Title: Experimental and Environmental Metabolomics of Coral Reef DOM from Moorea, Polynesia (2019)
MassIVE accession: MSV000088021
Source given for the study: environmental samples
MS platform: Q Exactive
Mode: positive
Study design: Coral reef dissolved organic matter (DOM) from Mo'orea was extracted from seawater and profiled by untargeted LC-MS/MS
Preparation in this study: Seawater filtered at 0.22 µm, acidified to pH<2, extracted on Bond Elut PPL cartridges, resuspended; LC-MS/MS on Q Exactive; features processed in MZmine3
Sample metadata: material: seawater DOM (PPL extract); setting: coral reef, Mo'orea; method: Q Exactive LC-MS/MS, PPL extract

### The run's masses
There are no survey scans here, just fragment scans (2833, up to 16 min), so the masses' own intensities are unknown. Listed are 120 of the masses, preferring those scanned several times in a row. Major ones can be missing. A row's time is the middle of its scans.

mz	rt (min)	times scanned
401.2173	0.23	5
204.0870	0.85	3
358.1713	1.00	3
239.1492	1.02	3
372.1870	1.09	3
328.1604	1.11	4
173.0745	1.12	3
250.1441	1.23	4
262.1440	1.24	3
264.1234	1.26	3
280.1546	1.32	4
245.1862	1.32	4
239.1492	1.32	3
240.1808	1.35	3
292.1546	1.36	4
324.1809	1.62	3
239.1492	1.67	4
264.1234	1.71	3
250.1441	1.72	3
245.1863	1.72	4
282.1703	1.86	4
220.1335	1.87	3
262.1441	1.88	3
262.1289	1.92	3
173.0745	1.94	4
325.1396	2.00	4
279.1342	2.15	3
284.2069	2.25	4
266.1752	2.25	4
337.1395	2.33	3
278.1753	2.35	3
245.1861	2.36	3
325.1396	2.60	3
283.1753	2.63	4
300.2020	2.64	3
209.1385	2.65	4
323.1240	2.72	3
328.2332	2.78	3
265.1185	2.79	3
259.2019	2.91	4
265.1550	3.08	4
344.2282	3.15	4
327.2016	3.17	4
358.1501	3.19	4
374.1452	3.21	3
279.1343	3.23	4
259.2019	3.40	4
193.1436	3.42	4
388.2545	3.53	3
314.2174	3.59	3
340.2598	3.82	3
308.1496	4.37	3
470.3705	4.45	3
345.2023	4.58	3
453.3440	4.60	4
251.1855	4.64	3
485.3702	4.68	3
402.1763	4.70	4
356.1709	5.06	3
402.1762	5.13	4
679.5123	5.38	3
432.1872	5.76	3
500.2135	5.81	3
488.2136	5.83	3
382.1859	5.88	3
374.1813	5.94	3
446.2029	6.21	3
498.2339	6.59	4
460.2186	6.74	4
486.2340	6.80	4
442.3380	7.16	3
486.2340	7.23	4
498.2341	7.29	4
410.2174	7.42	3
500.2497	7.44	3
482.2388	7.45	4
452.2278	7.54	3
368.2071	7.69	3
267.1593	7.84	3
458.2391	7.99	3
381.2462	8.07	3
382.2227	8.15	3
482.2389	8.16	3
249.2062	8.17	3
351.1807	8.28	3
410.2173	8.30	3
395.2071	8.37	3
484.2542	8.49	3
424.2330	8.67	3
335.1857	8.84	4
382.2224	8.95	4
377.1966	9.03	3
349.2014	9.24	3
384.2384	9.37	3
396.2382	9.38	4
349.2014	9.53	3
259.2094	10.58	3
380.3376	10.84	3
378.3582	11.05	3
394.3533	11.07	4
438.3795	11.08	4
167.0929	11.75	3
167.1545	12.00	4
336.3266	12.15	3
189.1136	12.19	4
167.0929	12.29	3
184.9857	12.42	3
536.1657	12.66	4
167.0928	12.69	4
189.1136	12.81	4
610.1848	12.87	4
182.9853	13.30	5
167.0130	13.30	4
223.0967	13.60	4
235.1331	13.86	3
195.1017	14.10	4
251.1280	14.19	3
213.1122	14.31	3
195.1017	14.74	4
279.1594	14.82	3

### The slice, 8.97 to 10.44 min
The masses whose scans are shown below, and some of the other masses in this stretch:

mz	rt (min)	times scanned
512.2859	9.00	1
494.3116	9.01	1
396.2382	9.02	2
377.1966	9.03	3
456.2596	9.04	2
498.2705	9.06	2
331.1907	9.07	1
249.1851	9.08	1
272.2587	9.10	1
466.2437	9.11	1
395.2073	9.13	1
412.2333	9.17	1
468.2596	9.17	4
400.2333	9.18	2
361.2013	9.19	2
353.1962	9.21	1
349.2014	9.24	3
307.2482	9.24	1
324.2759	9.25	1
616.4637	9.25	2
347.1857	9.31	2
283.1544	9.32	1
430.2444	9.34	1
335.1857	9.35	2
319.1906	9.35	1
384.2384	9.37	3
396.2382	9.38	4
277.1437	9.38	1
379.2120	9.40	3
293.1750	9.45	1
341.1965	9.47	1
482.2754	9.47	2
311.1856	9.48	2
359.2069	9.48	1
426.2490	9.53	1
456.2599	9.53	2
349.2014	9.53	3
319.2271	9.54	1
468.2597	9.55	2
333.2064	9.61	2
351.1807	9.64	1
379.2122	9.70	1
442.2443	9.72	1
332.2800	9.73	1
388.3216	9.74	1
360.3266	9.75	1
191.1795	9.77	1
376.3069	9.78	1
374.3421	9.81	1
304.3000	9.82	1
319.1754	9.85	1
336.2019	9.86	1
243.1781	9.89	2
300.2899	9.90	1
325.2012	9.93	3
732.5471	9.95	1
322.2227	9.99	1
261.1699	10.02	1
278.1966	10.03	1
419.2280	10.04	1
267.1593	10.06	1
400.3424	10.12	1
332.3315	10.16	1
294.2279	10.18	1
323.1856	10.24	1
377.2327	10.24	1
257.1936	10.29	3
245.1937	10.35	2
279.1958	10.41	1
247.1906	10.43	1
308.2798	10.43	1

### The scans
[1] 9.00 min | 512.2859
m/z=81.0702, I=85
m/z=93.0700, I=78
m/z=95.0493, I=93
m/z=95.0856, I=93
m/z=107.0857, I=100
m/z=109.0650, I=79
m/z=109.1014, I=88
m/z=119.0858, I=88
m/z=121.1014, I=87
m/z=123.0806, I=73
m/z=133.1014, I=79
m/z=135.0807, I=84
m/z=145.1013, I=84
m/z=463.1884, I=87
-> Ion formula probably C26H42NO9+. Estimated probability 0.57.
Annotated peaks:
- 81.0702 C6H9+
- 93.0700 C7H9+
- 95.0493 C6H7O+
- 95.0856 C7H11+
- 107.0857 C8H11+
- 109.0650 C7H9O+
- 109.1014 C8H13+
- 119.0858 C9H11+
- 121.1014 C9H13+
- 123.0806 C8H11O+
- 133.1014 C10H13+
- 135.0807 C9H11O+
- 145.1013 C11H13+

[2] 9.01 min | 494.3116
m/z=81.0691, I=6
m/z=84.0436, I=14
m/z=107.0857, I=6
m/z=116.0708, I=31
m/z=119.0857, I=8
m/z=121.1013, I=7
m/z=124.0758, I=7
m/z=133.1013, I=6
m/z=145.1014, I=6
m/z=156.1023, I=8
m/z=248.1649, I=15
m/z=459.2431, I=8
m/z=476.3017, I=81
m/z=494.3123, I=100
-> Composition C27H44NO7+; not identified further. Estimated probability 1.00.
Annotated peaks:
- 81.0691 C6H9+
- 84.0436 C4H6NO+
- 107.0857 C8H11+
- 116.0708 C5H10NO2+
- 119.0857 C9H11+
- 121.1013 C9H13+
- 124.0758 C7H10NO+
- 133.1013 C10H13+
- 145.1014 C11H13+
- 156.1023 C8H14NO2+
- 248.1649 C15H22NO2+
- 476.3017 C27H42NO6+
- 494.3123 precursor

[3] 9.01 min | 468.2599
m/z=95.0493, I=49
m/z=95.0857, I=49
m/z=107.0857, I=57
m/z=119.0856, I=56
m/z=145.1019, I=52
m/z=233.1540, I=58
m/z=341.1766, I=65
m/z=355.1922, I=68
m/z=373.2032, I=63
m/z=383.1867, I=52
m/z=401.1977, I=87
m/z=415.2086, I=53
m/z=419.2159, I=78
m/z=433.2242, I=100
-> Likely formula C24H34O8 ([M+NH4]+, ion C24H38NO8+). Estimated probability 0.97.
Annotated peaks:
- 95.0493 C6H7O+
- 95.0857 C7H11+
- 107.0857 C8H11+
- 119.0856 C9H11+
- 145.1019 C11H13+
- 233.1540 C15H21O2+
- 383.1867 C23H27O5+
- 401.1977 C23H29O6+

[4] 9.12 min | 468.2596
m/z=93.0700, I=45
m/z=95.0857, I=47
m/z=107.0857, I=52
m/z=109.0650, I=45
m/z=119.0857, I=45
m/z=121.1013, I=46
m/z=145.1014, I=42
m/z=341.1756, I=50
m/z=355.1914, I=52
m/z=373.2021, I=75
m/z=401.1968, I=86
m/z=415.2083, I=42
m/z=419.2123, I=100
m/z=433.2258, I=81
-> Likely formula C24H34O8 ([M+NH4]+, ion C24H38NO8+). Estimated probability 0.97.
Annotated peaks:
- 93.0700 C7H9+
- 95.0857 C7H11+
- 107.0857 C8H11+
- 109.0650 C7H9O+
- 119.0857 C9H11+
- 121.1013 C9H13+
- 145.1014 C11H13+
- 341.1756 C21H25O4+
- 355.1914 C22H27O4+
- 373.2021 C22H29O5+
- 401.1968 C23H29O6+

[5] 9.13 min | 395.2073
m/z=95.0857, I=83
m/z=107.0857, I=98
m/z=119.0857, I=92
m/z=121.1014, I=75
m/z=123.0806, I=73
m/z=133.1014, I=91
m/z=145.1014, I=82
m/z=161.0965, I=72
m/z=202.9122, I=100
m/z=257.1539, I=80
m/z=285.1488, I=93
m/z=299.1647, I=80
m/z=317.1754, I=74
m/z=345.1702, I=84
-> Likely formula C21H30O7 ([M+H]+, ion C21H31O7+). Estimated probability 0.89.
Annotated peaks:
- 95.0857 C7H11+
- 107.0857 C8H11+
- 119.0857 C9H11+
- 121.1014 C9H13+
- 123.0806 C8H11O+
- 133.1014 C10H13+
- 145.1014 C11H13+
- 161.0965 C11H13O+
- 257.1539 C17H21O2+
- 285.1488 C18H21O3+
- 299.1647 C19H23O3+
- 317.1754 C19H25O4+
- 345.1702 C20H25O5+

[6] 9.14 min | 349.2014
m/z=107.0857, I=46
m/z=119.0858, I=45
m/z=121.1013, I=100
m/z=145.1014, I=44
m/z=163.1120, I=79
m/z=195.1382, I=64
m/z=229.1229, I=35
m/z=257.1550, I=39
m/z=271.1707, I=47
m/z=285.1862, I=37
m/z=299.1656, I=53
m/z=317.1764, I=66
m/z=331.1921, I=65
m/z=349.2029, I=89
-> Likely formula C20H28O5 ([M+H]+, ion C20H29O5+). Estimated probability 0.78.
Annotated peaks:
- 107.0857 C8H11+
- 119.0858 C9H11+
- 121.1013 C9H13+
- 145.1014 C11H13+
- 163.1120 C11H15O+
- 195.1382 C12H19O2+
- 229.1229 C15H17O2+
- 285.1862 C19H25O2+
- 349.2029 precursor

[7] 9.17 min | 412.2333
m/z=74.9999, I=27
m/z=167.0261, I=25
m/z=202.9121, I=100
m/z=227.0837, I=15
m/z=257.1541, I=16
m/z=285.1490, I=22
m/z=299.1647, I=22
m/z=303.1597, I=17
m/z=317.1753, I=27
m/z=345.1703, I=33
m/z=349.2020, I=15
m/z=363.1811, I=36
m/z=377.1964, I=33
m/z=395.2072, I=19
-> Likely formula C21H30O7 ([M+NH4]+, ion C21H34NO7+). Estimated probability 0.98.
Annotated peaks:
- 285.1490 C18H21O3+
- 299.1647 C19H23O3+
- 303.1597 C18H23O4+
- 317.1753 C19H25O4+
- 345.1703 C20H25O5+
- 349.2020 C20H29O5+
- 363.1811 C20H27O6+
- 377.1964 C21H29O6+
- 395.2072 C21H31O7+

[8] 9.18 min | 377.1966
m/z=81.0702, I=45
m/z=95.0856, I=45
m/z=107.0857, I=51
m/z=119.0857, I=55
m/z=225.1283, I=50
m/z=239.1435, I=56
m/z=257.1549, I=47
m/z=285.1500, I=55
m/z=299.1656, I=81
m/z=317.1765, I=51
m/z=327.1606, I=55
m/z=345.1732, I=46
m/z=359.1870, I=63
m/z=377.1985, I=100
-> Likely formula C21H28O6 ([M+H]+, ion C21H29O6+). Estimated probability 0.88. Class: Prenol lipids.
Annotated peaks:
- 81.0702 C6H9+
- 95.0856 C7H11+
- 107.0857 C8H11+
- 119.0857 C9H11+
- 225.1283 C16H17O+
- 239.1435 C17H19O+
- 257.1549 C17H21O2+
- 299.1656 C19H23O3+
- 327.1606 C20H23O4+
- 377.1985 precursor

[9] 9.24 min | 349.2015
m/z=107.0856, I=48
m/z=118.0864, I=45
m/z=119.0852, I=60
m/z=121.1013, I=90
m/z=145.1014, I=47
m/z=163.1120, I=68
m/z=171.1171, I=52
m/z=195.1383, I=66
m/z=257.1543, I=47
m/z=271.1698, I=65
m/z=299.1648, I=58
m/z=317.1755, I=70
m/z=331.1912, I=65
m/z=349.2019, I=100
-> Likely formula C20H28O5 ([M+H]+, ion C20H29O5+). Estimated probability 0.78.
Annotated peaks:
- 107.0856 C8H11+
- 119.0852 C9H11+
- 121.1013 C9H13+
- 145.1014 C11H13+
- 163.1120 C11H15O+
- 171.1171 C13H15+
- 195.1383 C12H19O2+
- 257.1543 C17H21O2+
- 271.1698 C18H23O2+
- 299.1648 C19H23O3+
- 317.1755 C19H25O4+
- 331.1912 C20H27O4+
- 349.2019 precursor

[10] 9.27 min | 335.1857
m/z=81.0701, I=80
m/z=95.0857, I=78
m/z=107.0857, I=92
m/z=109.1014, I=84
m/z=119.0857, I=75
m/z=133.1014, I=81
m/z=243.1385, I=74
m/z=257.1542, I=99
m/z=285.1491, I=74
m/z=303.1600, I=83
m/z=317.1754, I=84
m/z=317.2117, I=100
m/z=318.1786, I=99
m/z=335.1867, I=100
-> Composition C19H27O5+; not identified further. Estimated probability 1.00.
Annotated peaks:
- 81.0701 C6H9+
- 95.0857 C7H11+
- 107.0857 C8H11+
- 109.1014 C8H13+
- 119.0857 C9H11+
- 133.1014 C10H13+
- 243.1385 C16H19O2+
- 257.1542 C17H21O2+
- 285.1491 C18H21O3+
- 303.1600 C18H23O4+
- 317.1754 C19H25O4+
- 335.1867 precursor

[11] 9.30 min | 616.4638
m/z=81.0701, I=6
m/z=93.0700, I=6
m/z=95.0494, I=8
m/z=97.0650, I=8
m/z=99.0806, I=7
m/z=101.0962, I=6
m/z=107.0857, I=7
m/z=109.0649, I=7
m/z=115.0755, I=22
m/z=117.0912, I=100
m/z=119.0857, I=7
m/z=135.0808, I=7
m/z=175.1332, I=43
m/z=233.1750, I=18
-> Likely PPG (10), CC(O)COC(C)COC(C)COC(C)COC(C)COC(C)COC(C)COC(C)COC(C)COC(C)CO or a close isomer (C30H62O11, [M+NH4]+). Estimated probability 0.86. Class: Organooxygen compounds.
Annotated peaks:
- 81.0701 C6H9+
- 93.0700 C7H9+
- 95.0494 C6H7O+
- 97.0650 C6H9O+
- 99.0806 C6H11O+
- 101.0962 C6H13O+
- 107.0857 C8H11+
- 109.0649 C7H9O+
- 115.0755 C6H11O2+
- 117.0912 C6H13O2+
- 119.0857 C9H11+
- 135.0808 C9H11O+
- 175.1332 C9H19O3+
- 233.1750 C12H25O4+
Candidates for C30H62O11 [M+NH4]+, with the chance of each:
- 22% PPG (10), CC(O)COC(C)COC(C)COC(C)COC(C)COC(C)COC(C)COC(C)COC(C)COC(C)CO
- 78% something else

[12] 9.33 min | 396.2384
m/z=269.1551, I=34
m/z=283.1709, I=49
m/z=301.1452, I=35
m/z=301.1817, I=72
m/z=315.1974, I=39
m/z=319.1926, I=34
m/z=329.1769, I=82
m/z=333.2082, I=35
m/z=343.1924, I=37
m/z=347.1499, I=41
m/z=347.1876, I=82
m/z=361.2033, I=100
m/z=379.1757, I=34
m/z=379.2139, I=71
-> Likely formula C21H30O6 ([M+NH4]+, ion C21H34NO6+).

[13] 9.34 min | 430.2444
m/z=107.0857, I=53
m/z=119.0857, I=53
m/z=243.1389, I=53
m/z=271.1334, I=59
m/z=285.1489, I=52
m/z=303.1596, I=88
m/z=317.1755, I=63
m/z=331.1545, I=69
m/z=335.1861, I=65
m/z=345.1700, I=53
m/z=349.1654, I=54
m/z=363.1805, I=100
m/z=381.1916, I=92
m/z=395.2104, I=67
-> Likely formula C21H32O8 ([M+NH4]+, ion C21H36NO8+). Estimated probability 0.96.
Annotated peaks:
- 107.0857 C8H11+
- 119.0857 C9H11+
- 285.1489 C18H21O3+
- 303.1596 C18H23O4+
- 317.1755 C19H25O4+
- 331.1545 C19H23O5+
- 335.1861 C19H27O5+
- 345.1700 C20H25O5+
- 349.1654 C19H25O6+
- 363.1805 C20H27O6+
- 381.1916 C20H29O7+

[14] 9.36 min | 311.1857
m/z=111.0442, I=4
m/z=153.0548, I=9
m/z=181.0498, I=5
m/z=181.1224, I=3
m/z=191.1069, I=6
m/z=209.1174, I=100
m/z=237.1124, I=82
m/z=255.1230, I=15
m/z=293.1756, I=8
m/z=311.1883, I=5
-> Likely formula C17H26O5 ([M+H]+, ion C17H27O5+). Estimated probability 0.82.
Annotated peaks:
- 111.0442 C6H7O2+
- 153.0548 C8H9O3+
- 181.0498 C9H9O4+
- 191.1069 C12H15O2+
- 209.1174 C12H17O3+
- 237.1124 C13H17O4+
- 255.1230 C13H19O5+
- 293.1756 C17H25O4+
- 311.1883 precursor

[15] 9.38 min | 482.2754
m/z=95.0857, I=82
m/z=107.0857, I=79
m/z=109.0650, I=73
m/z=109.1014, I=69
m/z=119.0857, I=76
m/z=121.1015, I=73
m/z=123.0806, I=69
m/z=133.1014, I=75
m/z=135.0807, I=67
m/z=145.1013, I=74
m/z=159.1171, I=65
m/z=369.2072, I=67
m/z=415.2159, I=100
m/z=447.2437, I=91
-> Likely formula C25H36O8 ([M+NH4]+, ion C25H40NO8+). Estimated probability 0.97.
Annotated peaks:
- 95.0857 C7H11+
- 107.0857 C8H11+
- 109.0650 C7H9O+
- 109.1014 C8H13+
- 119.0857 C9H11+
- 121.1015 C9H13+
- 123.0806 C8H11O+
- 133.1014 C10H13+
- 135.0807 C9H11O+
- 145.1013 C11H13+
- 159.1171 C12H15+
- 369.2072 C23H29O4+
Candidates for C25H36O8 [M+NH4]+, with the chance of each:
- 9% fumigatonoid B, CC1C2C(=O)OC(C)(C2O)C23OOCC45CCC(=O)OC(C)(C)C4CCC(C)C5(CC12C)O3
- 5% fumigatonoid C, CC1C2C(=O)OC(C)(OC34OCC56CCC(=O)OC(C)(C)C5CCC(C)C6(CC13C)O4)C2O
- 86% something else

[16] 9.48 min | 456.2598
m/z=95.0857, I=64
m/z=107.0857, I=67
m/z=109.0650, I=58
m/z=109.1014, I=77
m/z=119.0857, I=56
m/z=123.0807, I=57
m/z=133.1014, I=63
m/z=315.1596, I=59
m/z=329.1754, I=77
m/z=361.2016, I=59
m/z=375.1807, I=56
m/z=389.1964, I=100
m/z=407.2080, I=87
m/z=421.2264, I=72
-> Likely formula C23H34O8 ([M+NH4]+, ion C23H38NO8+). Estimated probability 0.98.
Annotated peaks:
- 95.0857 C7H11+
- 107.0857 C8H11+
- 109.0650 C7H9O+
- 109.1014 C8H13+
- 119.0857 C9H11+
- 123.0807 C8H11O+
- 133.1014 C10H13+
- 329.1754 C20H25O4+
- 361.2016 C21H29O5+
- 375.1807 C21H27O6+
- 389.1964 C22H29O6+
- 407.2080 C22H31O7+

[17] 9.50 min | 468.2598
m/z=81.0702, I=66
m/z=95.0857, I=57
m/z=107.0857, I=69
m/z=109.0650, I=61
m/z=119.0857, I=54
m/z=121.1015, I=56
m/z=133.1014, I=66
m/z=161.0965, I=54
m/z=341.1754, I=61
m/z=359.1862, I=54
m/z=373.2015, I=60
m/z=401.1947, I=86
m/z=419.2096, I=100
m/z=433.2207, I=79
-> Likely formula C24H34O8 ([M+NH4]+, ion C24H38NO8+). Estimated probability 0.97.
Annotated peaks:
- 81.0702 C6H9+
- 95.0857 C7H11+
- 107.0857 C8H11+
- 109.0650 C7H9O+
- 119.0857 C9H11+
- 121.1015 C9H13+
- 133.1014 C10H13+
- 161.0965 C11H13O+
- 341.1754 C21H25O4+
- 359.1862 C21H27O5+
- 373.2015 C22H29O5+

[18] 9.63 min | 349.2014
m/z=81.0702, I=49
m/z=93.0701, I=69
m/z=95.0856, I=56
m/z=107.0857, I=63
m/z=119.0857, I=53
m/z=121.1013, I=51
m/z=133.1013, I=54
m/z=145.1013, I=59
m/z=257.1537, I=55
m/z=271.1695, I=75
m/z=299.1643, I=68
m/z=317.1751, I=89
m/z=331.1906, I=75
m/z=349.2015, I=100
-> Composition C20H29O5+; not identified further. Estimated probability 1.00.
Annotated peaks:
- 81.0702 C6H9+
- 93.0701 C7H9+
- 95.0856 C7H11+
- 107.0857 C8H11+
- 119.0857 C9H11+
- 121.1013 C9H13+
- 133.1013 C10H13+
- 145.1013 C11H13+
- 257.1537 C17H21O2+
- 271.1695 C18H23O2+
- 299.1643 C19H23O3+
- 317.1751 C19H25O4+
- 331.1906 C20H27O4+
- 349.2015 precursor

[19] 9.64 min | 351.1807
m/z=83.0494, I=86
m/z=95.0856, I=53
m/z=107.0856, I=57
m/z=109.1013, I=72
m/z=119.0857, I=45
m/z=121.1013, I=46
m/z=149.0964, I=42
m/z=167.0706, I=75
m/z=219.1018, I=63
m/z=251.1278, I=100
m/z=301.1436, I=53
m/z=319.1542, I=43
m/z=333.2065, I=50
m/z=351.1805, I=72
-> Composition C19H27O6+; not identified further. Estimated probability 0.97.
Annotated peaks:
- 83.0494 C5H7O+
- 95.0856 C7H11+
- 107.0856 C8H11+
- 109.1013 C8H13+
- 119.0857 C9H11+
- 121.1013 C9H13+
- 149.0964 C10H13O+
- 167.0706 C9H11O3+
- 219.1018 C13H15O3+
- 251.1278 C14H19O4+
- 301.1436 C18H21O4+
- 319.1542 C18H23O5+
- 351.1805 precursor

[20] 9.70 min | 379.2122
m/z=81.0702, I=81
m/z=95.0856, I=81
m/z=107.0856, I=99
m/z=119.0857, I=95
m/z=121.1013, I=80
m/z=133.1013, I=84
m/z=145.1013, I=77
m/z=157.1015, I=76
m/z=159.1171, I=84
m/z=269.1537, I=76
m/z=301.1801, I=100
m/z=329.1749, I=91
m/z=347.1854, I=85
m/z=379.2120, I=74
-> Likely formula C21H30O6 ([M+H]+, ion C21H31O6+). Estimated probability 0.87.
Annotated peaks:
- 81.0702 C6H9+
- 95.0856 C7H11+
- 107.0856 C8H11+
- 119.0857 C9H11+
- 121.1013 C9H13+
- 133.1013 C10H13+
- 145.1013 C11H13+
- 157.1015 C12H13+
- 159.1171 C12H15+
- 269.1537 C18H21O2+
- 301.1801 C19H25O3+
- 329.1749 C20H25O4+
- 347.1854 C20H27O5+
- 379.2120 precursor

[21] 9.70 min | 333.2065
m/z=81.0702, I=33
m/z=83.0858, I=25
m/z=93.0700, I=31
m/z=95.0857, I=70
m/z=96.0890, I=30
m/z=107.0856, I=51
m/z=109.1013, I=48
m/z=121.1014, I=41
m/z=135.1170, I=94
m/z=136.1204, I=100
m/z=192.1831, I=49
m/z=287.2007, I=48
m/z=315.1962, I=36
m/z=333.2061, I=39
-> Likely formula C20H28O4 ([M+H]+, ion C20H29O4+). Estimated probability 0.78.
Annotated peaks:
- 81.0702 C6H9+
- 83.0858 C6H11+
- 93.0700 C7H9+
- 95.0857 C7H11+
- 107.0856 C8H11+
- 109.1013 C8H13+
- 121.1014 C9H13+
- 135.1170 C10H15+
- 287.2007 C19H27O2+
- 315.1962 C20H27O3+
- 333.2061 precursor

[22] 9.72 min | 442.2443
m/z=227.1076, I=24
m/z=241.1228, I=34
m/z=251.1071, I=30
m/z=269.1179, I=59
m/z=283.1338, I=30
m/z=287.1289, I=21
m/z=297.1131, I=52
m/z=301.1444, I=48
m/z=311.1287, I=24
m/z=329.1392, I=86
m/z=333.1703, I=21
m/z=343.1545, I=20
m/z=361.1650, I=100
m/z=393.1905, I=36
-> Likely formula C22H32O8 ([M+NH4]+, ion C22H36NO8+). Estimated probability 0.99.
Annotated peaks:
- 227.1076 C15H15O2+
- 241.1228 C16H17O2+
- 311.1287 C19H19O4+
- 329.1392 C19H21O5+
- 333.1703 C19H25O5+
- 343.1545 C20H23O5+
- 361.1650 C20H25O6+
- 393.1905 C21H29O7+

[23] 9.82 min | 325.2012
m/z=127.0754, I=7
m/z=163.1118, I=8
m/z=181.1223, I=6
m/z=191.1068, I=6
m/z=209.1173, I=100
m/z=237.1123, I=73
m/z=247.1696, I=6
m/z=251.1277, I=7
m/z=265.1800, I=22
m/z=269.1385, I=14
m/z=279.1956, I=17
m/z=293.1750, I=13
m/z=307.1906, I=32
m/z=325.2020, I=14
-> Composition C18H29O5+; not identified further. Estimated probability 0.97.
Annotated peaks:
- 127.0754 C7H11O2+
- 163.1118 C11H15O+
- 181.1223 C11H17O2+
- 191.1068 C12H15O2+
- 209.1173 C12H17O3+
- 237.1123 C13H17O4+
- 247.1696 C16H23O2+
- 251.1277 C14H19O4+
- 265.1800 C16H25O3+
- 269.1385 C14H21O5+
- 279.1956 C17H27O3+
- 293.1750 C17H25O4+
- 307.1906 C18H27O4+
- 325.2020 precursor

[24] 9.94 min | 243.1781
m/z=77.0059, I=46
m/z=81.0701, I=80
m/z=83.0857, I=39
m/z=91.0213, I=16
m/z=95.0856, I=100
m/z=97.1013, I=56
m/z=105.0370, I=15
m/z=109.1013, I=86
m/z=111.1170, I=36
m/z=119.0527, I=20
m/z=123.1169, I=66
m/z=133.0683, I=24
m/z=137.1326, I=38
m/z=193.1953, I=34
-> Formula candidates: C14H27OS+ 0.80. If C14H27OS+: assigned product ions: 193.1953 C14H25+, 137.1326 C10H17+, 133.0683 C6H13OS+, 123.1169 C9H15+, 119.0527 C5H11OS+, 111.1170 C8H15+, 109.1013 C8H13+, 105.0370 C4H9OS+, 97.1013 C7H13+, 95.0856 C7H11+, 91.0213 C3H7OS+, 83.0857 C6H11+, 81.0701 C6H9+, 77.0059 C2H5OS+.

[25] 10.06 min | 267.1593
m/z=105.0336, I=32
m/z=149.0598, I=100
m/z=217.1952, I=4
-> Composition C15H23O4+; not identified further. Estimated probability 1.00. Class: Benzene and substituted derivatives.
Annotated peaks:
- 105.0336 C7H5O+
- 149.0598 C9H9O2+

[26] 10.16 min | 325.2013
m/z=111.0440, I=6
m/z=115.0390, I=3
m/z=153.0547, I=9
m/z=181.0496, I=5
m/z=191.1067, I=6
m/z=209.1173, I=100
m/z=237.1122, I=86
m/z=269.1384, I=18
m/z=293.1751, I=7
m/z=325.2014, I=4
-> Ion formula probably C18H29O5+. Estimated probability 0.84.
Annotated peaks:
- 111.0440 C6H7O2+
- 153.0547 C8H9O3+
- 181.0496 C9H9O4+
- 191.1067 C12H15O2+
- 209.1173 C12H17O3+
- 237.1122 C13H17O4+
- 269.1384 C14H21O5+
- 293.1751 C17H25O4+
- 325.2014 precursor

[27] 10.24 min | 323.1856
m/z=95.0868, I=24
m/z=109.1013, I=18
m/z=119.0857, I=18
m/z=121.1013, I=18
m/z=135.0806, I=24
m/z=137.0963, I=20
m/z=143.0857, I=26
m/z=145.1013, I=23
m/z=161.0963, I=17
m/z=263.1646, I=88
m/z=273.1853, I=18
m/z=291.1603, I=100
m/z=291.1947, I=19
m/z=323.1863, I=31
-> Likely formula C18H26O5 ([M+H]+, ion C18H27O5+). Estimated probability 0.91.
Annotated peaks:
- 109.1013 C8H13+
- 119.0857 C9H11+
- 121.1013 C9H13+
- 135.0806 C9H11O+
- 137.0963 C9H13O+
- 143.0857 C11H11+
- 145.1013 C11H13+
- 161.0963 C11H13O+
- 263.1646 C16H23O3+
- 291.1603 C17H23O4+
- 323.1863 precursor

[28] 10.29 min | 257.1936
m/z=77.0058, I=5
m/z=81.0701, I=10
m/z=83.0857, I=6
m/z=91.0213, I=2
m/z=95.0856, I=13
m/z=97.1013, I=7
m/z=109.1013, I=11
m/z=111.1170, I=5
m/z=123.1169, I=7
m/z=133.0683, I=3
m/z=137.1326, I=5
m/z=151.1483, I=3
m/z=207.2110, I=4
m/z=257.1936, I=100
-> Composition C15H29OS+; not identified further. Estimated probability 0.95.
Annotated peaks:
- 77.0058 C2H5OS+
- 81.0701 C6H9+
- 83.0857 C6H11+
- 91.0213 C3H7OS+
- 95.0856 C7H11+
- 97.1013 C7H13+
- 109.1013 C8H13+
- 111.1170 C8H15+
- 123.1169 C9H15+
- 133.0683 C6H13OS+
- 137.1326 C10H17+
- 151.1483 C11H19+
- 207.2110 C15H27+
- 257.1936 precursor

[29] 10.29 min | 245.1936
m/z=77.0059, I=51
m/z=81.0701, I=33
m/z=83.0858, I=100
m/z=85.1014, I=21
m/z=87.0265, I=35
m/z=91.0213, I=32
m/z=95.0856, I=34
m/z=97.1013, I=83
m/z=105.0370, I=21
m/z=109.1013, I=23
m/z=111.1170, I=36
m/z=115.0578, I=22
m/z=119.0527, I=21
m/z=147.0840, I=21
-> Formula candidates: C14H29OS+ 0.59. If right, neutral C14H28OS, [M+H]+. If C14H29OS+: fragments: 147.0840 C7H15OS+, 119.0527 C5H11OS+, 115.0578 C6H11S+, 111.1170 C8H15+, 109.1013 C8H13+, 105.0370 C4H9OS+, 97.1013 C7H13+, 95.0856 C7H11+, 91.0213 C3H7OS+, 87.0265 C4H7S+, 85.1014 C6H13+, 83.0858 C6H11+, 81.0701 C6H9+, 77.0059 C2H5OS+. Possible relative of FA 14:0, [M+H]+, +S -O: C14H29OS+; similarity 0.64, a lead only.

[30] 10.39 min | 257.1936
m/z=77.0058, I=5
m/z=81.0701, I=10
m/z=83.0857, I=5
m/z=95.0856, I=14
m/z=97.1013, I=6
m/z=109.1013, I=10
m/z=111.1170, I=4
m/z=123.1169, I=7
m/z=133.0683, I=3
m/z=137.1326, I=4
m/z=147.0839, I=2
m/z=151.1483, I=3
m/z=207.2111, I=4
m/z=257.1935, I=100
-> Composition C15H29OS+; not identified further. Estimated probability 0.95.
Annotated peaks:
- 77.0058 C2H5OS+
- 81.0701 C6H9+
- 83.0857 C6H11+
- 95.0856 C7H11+
- 97.1013 C7H13+
- 109.1013 C8H13+
- 111.1170 C8H15+
- 123.1169 C9H15+
- 133.0683 C6H13OS+
- 137.1326 C10H17+
- 147.0839 C7H15OS+
- 151.1483 C11H19+
- 207.2111 C15H27+
- 257.1935 precursor

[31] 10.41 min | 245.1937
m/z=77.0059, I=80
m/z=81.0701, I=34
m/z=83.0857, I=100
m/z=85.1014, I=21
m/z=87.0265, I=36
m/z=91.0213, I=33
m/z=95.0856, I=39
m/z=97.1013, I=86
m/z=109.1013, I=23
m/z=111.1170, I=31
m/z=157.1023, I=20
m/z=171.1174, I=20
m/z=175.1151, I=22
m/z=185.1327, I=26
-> Formula candidates: C14H29OS+ 0.64. If right, neutral C14H28OS, [M+H]+. If C14H29OS+: fragments: 175.1151 C9H19OS+, 111.1170 C8H15+, 109.1013 C8H13+, 97.1013 C7H13+, 95.0856 C7H11+, 91.0213 C3H7OS+, 87.0265 C4H7S+, 85.1014 C6H13+, 83.0857 C6H11+, 81.0701 C6H9+, 77.0059 C2H5OS+.

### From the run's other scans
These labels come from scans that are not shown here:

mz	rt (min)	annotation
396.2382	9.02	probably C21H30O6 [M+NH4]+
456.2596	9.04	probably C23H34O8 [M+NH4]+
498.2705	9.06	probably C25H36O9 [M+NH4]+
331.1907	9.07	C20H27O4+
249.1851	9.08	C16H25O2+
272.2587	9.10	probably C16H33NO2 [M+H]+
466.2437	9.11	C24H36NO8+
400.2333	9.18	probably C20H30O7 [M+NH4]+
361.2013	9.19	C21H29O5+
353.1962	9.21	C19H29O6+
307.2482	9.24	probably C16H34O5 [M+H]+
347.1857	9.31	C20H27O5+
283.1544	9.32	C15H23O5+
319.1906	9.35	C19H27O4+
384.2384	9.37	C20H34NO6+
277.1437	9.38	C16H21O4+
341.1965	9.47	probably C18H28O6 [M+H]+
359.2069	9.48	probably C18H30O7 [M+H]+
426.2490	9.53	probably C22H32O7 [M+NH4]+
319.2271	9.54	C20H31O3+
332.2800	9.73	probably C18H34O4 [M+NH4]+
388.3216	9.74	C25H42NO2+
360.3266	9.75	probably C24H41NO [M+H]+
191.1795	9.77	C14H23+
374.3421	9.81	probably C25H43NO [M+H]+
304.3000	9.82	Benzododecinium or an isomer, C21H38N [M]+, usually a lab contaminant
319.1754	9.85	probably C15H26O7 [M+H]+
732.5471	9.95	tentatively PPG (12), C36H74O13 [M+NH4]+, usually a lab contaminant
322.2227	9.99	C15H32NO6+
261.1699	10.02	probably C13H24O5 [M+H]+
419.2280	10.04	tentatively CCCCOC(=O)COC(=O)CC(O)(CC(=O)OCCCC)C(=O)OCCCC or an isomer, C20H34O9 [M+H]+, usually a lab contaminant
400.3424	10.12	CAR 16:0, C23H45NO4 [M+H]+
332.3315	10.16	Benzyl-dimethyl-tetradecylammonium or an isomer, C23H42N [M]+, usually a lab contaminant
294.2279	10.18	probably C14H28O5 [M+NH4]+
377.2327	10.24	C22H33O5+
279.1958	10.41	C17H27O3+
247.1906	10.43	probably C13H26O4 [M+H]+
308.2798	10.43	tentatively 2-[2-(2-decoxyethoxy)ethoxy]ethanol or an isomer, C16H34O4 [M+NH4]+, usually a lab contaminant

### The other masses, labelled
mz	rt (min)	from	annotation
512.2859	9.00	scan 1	tentatively C26H42NO9+
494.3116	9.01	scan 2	C27H44NO7+
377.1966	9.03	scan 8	probably C21H28O6 [M+H]+
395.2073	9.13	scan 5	probably C21H30O7 [M+H]+
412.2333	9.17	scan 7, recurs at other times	probably C21H30O7 [M+NH4]+ (perhaps background, or a peak's tail)
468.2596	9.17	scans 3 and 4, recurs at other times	probably C24H34O8 [M+NH4]+ (perhaps background, or a peak's tail)
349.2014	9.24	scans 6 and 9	probably C20H28O5 [M+H]+
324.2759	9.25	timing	probably [M+NH4]+ of the molecule that gives 307.2482 (C16H34O5)
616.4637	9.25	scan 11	likely PPG (10) or an isomer, C30H62O11 [M+NH4]+, usually a lab contaminant
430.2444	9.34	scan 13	probably C21H32O8 [M+NH4]+
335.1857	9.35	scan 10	C19H27O5+
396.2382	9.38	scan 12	probably C21H30O6 [M+NH4]+
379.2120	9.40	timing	probably [M+H]+ of the molecule that gives 396.2382 (C21H30O6)
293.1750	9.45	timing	probably [M+H-H2O]+ of the molecule that gives 311.1856 (C17H26O5)
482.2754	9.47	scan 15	probably C25H36O8 [M+NH4]+
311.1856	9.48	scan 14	probably C17H26O5 [M+H]+
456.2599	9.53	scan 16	probably C23H34O8 [M+NH4]+
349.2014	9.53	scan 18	C20H29O5+
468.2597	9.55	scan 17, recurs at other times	probably C24H34O8 [M+NH4]+ (perhaps background, or a peak's tail)
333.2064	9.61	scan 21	probably C20H28O4 [M+H]+
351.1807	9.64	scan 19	C19H27O6+
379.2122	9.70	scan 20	probably C21H30O6 [M+H]+
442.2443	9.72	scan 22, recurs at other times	probably C22H32O8 [M+NH4]+ (perhaps background, or a peak's tail)
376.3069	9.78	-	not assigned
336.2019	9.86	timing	probably [M+NH4]+ of the molecule that gives 319.1754 (C15H26O7)
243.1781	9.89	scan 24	not assigned
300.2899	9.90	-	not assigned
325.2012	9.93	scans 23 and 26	C18H29O5+
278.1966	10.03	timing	probably [M+NH4]+ of the molecule that gives 261.1699 (C13H24O5)
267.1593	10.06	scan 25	C15H23O4+
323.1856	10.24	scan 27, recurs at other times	probably C18H26O5 [M+H]+ (perhaps background, or a peak's tail)
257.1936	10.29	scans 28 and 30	C15H29OS+
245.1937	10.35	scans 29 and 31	not assigned

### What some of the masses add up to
- At 9.24 min, 2 masses probably come from one molecule, C16H34O5: 307.2482 [M+H]+ and 324.2759 [M+NH4]+.
- At 9.38 min, 2 masses probably come from one molecule, C21H30O6: 396.2382 [M+NH4]+ and 379.2120 [M+H]+.
- At 9.48 min, 2 masses probably come from one molecule, C17H26O5: 311.1856 [M+H]+ and 293.1750 [M+H-H2O]+.
- At 9.85 min, 2 masses probably come from one molecule, C15H26O7: 319.1754 [M+H]+ and 336.2019 [M+NH4]+.
- At 10.02 min, 2 masses probably come from one molecule, C13H24O5: 261.1699 [M+H]+ and 278.1966 [M+NH4]+.